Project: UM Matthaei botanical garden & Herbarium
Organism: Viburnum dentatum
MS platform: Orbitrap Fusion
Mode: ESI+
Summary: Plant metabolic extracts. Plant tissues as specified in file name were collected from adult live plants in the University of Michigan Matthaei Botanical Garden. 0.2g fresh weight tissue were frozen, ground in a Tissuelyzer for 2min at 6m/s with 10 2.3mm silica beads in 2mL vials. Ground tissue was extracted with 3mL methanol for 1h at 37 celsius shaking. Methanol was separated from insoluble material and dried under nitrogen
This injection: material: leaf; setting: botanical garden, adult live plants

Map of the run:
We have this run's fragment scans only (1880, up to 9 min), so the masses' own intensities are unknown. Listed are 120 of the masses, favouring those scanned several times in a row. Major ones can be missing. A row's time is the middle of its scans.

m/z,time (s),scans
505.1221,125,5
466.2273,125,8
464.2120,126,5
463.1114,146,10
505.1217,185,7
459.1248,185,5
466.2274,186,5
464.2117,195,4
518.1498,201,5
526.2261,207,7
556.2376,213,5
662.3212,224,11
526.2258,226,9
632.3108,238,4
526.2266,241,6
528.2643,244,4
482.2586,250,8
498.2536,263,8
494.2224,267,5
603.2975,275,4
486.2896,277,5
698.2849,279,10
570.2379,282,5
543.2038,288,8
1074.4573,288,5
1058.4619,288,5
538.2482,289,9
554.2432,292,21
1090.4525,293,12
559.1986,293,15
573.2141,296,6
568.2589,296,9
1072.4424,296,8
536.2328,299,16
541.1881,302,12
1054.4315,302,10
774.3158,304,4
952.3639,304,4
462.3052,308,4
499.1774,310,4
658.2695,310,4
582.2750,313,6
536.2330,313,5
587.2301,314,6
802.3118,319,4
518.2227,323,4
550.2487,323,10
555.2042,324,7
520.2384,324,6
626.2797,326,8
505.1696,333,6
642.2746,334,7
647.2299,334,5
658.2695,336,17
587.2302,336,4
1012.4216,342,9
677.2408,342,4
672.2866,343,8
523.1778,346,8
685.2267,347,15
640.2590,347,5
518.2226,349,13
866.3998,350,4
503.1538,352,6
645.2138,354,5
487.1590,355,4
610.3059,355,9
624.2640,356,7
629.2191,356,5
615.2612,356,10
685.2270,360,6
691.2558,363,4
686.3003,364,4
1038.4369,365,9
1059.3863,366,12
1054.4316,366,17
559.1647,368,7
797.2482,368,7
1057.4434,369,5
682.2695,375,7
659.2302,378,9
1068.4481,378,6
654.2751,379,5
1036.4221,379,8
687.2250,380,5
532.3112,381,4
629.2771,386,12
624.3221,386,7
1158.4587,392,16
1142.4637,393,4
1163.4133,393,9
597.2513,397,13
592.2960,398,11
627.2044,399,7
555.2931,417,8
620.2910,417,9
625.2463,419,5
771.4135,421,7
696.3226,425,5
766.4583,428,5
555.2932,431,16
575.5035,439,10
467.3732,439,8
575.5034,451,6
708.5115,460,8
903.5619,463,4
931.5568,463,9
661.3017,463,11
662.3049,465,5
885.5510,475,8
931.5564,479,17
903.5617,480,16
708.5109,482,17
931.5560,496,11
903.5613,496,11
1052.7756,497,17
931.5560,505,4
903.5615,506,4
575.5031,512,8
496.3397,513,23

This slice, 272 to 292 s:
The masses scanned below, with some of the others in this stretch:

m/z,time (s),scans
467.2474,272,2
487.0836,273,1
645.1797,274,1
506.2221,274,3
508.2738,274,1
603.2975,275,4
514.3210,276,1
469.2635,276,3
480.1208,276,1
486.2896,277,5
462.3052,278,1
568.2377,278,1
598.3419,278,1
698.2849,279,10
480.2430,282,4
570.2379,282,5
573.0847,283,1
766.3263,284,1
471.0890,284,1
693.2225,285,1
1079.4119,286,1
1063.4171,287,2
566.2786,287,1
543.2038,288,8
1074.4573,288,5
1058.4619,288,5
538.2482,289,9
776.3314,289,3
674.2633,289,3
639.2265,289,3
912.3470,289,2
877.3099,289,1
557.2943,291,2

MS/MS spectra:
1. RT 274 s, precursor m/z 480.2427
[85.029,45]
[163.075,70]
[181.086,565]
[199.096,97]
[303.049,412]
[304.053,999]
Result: Tentative composition C21H38NO11+. Some main peaks are unassigned, so the spectrum may be mixed.

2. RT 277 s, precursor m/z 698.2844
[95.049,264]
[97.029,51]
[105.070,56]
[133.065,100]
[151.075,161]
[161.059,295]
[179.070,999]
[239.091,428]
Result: C29H48NO18+; most likely C29H44O18 as [M+NH4]+. No structure assigned. Likely class: Prenol lipids.

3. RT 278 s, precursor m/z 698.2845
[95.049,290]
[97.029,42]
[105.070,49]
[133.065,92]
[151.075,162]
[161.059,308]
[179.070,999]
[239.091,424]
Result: C29H48NO18+; most likely C29H44O18 as [M+NH4]+. No structure assigned. Likely class: Prenol lipids.

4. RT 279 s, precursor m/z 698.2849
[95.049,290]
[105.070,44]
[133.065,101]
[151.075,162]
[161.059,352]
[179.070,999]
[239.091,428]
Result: Assigned ions: 239.091 C12H15O5+, 151.075 C9H11O2+, 95.049 C6H7O+. C29H48NO18+; most likely C29H44O18 as [M+NH4]+. No structure assigned. Likely class: Prenol lipids.

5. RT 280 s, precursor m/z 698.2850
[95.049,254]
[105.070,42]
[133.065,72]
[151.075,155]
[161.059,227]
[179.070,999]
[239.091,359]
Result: C29H48NO18+; most likely C29H44O18 as [M+NH4]+. No structure assigned.

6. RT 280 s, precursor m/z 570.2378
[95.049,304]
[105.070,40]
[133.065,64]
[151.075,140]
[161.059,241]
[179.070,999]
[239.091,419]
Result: C23H40NO15+; most likely C23H36O15 as [M+NH4]+. No structure assigned.

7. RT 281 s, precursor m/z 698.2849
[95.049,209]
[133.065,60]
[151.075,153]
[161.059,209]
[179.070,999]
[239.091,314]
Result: C29H48NO18+; most likely C29H44O18 as [M+NH4]+. No structure assigned. Likely class: Prenol lipids.

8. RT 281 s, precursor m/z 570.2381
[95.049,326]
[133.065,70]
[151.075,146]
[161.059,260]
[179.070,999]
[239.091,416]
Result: Assigned ions: 239.091 C12H15O5+, 151.075 C9H11O2+, 95.049 C6H7O+. C23H40NO15+; most likely C23H36O15 as [M+NH4]+. No structure assigned.

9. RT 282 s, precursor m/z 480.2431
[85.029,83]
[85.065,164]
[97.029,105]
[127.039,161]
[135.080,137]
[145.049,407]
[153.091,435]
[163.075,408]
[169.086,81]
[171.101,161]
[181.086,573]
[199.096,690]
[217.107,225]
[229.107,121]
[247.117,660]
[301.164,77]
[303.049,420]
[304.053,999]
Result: Assigned ions: 247.117 C11H19O6+, 199.096 C10H15O4+, 181.086 C10H13O3+, 153.091 C9H13O2+. C21H38NO11+; most likely C21H34O11 as [M+NH4]+. No structure assigned.

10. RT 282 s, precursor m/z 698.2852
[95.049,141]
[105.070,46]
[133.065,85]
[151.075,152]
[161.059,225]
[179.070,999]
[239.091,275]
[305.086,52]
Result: C29H48NO18+; most likely C29H44O18 as [M+NH4]+. No structure assigned. Likely class: Prenol lipids.

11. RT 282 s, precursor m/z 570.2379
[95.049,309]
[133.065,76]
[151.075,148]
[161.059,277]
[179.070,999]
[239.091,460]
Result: Peaks explained: 239.091 C12H15O5+, 151.075 C9H11O2+, 95.049 C6H7O+. C23H40NO15+; most likely C23H36O15 as [M+NH4]+. No structure assigned.

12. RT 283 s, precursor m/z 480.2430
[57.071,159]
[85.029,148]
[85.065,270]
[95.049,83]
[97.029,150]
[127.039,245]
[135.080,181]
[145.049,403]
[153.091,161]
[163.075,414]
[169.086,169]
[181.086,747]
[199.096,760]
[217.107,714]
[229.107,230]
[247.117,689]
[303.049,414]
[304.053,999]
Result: Assigned product ions: 247.117 C11H19O6+, 217.107 C10H17O5+, 199.096 C10H15O4+, 181.086 C10H13O3+. C21H38NO11+; most likely C21H34O11 as [M+NH4]+. No structure assigned.

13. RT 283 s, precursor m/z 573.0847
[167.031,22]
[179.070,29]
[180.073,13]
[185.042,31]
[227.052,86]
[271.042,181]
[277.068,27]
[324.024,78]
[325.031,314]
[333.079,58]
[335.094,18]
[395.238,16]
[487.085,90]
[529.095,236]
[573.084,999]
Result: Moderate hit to Quercetin 3-O-malonylglucoside, O=C(O)CC(=O)OCC1OC(Oc2c(-c3ccc(O)c(O)c3)oc3cc(O)cc(O)c3c2=O)C(O)C(O)C1O; C24H22O15 as [M+Na]+. The formula is firmer than the structure.

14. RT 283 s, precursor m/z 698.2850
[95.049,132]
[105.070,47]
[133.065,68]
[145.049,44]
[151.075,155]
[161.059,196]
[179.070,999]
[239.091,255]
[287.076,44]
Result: C29H48NO18+; most likely C29H44O18 as [M+NH4]+. No structure assigned. Likely class: Prenol lipids.

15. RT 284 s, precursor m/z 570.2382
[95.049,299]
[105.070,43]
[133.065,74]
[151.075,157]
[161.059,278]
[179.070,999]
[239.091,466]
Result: C23H40NO15+; most likely C23H36O15 as [M+NH4]+. No structure assigned.

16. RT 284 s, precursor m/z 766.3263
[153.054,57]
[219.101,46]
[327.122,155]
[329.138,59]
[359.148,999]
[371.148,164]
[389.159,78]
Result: Peaks explained: 389.159 C21H25O7+, 371.148 C21H23O6+, 359.148 C20H23O6+, 327.122 C19H19O5+. C37H52NO16+; most likely C37H48O16 as [M+NH4]+. No structure assigned. Likely class: 2-arylbenzofuran flavonoids.

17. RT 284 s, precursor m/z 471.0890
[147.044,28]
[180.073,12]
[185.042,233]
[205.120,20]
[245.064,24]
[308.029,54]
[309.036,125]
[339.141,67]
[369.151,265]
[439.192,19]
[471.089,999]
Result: The ion is C21H20NaO11+. Likely class: Flavonoids.

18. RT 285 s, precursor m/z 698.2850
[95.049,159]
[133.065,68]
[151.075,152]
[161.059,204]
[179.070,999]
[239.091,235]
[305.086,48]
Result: C29H48NO18+; most likely C29H44O18 as [M+NH4]+. No structure assigned. Likely class: Prenol lipids.

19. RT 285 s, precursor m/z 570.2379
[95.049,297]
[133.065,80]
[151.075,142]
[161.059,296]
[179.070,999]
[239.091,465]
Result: C23H40NO15+; most likely C23H36O15 as [M+NH4]+. No structure assigned.

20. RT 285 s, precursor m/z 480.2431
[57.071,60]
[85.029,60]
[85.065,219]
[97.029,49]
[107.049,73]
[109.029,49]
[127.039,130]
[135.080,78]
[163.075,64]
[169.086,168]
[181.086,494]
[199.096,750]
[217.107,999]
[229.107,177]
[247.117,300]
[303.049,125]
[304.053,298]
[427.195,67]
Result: Fragments: 217.107 C10H17O5+, 199.096 C10H15O4+, 181.086 C10H13O3+. C21H38NO11+; most likely C21H34O11 as [M+NH4]+. No structure assigned.

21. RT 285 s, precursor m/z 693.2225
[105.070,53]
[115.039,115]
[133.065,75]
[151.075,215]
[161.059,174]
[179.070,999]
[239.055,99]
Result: Assigned product ions: 239.055 C11H11O6+, 151.075 C9H11O2+, 133.065 C9H9O+, 115.039 C5H7O3+, 105.070 C8H9+. Tentative composition C29H41O19+.

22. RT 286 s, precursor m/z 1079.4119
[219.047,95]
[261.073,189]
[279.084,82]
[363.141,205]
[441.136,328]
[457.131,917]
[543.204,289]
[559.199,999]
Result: Tentative composition C52H74Cl2NaO18+.

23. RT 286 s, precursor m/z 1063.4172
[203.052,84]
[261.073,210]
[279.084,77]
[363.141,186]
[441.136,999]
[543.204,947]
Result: C46H72NaO26+; most likely C23H36O13 as [2M+Na]+. No structure assigned. Likely class: Prenol lipids. Another ion of the same compound would help confirm this.

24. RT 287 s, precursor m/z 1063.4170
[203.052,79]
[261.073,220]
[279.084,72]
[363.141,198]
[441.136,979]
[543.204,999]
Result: C46H72NaO26+; most likely C23H36O13 as [2M+Na]+. No structure assigned. Likely class: Prenol lipids. Another ion of the same compound would help confirm this.

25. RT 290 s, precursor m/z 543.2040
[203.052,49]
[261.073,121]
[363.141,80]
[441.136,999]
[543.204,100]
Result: Comes out with scan 23, and together they fit one molecule, C23H36O13, as [2M+Na]+ there and [M+Na]+ here. Fragments: 441.136 C18H26NaO11+, 261.073 C12H14NaO5+. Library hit: CC(=O)OCC1(O)C(O)CC2C(COC3OC(CO)C(O)C(O)C3O)=COC(OC(=O)CC(C)C)C21; C23H36O13; [M+Na]+. Isomers are not excluded.

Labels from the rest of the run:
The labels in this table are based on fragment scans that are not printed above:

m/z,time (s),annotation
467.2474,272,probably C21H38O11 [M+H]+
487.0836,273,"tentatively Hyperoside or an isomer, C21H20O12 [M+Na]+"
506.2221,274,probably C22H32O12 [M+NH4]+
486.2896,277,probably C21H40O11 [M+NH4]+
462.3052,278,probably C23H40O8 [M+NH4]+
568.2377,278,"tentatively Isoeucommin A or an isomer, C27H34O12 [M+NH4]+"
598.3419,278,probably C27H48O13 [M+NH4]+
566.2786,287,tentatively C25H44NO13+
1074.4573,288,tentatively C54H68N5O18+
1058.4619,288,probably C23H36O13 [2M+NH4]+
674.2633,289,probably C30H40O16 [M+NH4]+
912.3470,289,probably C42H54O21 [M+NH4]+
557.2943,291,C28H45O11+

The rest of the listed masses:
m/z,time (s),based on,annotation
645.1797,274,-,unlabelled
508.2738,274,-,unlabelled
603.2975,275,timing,probably [M+Na]+ of the molecule that gives 598.3419 (C27H48O13)
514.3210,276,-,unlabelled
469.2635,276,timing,probably [M+H]+ of the molecule that gives 486.2896 (C21H40O11)
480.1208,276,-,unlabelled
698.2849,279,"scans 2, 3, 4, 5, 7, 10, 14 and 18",probably C29H44O18 [M+NH4]+
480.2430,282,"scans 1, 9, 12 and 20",probably C21H34O11 [M+NH4]+
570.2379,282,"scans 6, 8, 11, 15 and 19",probably C23H36O15 [M+NH4]+
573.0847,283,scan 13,"tentatively Quercetin 3-O-malonylglucoside or an isomer, C24H22O15 [M+Na]+"
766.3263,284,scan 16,probably C37H48O16 [M+NH4]+
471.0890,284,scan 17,C21H20NaO11+
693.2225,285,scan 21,tentatively C29H41O19+
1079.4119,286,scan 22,tentatively C52H74Cl2NaO18+
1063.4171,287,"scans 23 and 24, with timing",probably [2M+Na]+ of the molecule that gives 543.2038 (C23H36O13)
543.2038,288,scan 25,"putatively CC(=O)OCC1(O)C(O)CC2C(COC3OC(CO)C(O)C(O)C3O)=COC(OC(=O)CC(C)C)C21 or an isomer, C23H36O13 [M+Na]+"
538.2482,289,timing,probably [M+NH4]+ of the molecule that gives 543.2038 (C23H36O13)
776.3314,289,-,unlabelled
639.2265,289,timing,probably [M+H-H2O]+ of the molecule that gives 674.2633 (C30H40O16)
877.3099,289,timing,probably [M+H-H2O]+ of the molecule that gives 912.3470 (C42H54O21)

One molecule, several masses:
- At 277 s, 2 masses probably come from one molecule, C21H40O11: 486.2896 [M+NH4]+ and 469.2635 [M+H]+.
- At 278 s, 2 masses probably come from one molecule, C27H48O13: 598.3419 [M+NH4]+ and 603.2975 [M+Na]+.
- At 288 s, 3 masses probably come from one molecule, putatively CC(=O)OCC1(O)C(O)CC2C(COC3OC(CO)C(O)C(O)C3O)=COC(OC(=O)CC(C)C)C21 or an isomer (C23H36O13): 543.2038 [M+Na]+, 538.2482 [M+NH4]+ and 1063.4171 [2M+Na]+.
- At 289 s, 2 masses probably come from one molecule, C30H40O16: 674.2633 [M+NH4]+ and 639.2265 [M+H-H2O]+.
- At 289 s, 2 masses probably come from one molecule, C42H54O21: 912.3470 [M+NH4]+ and 877.3099 [M+H-H2O]+.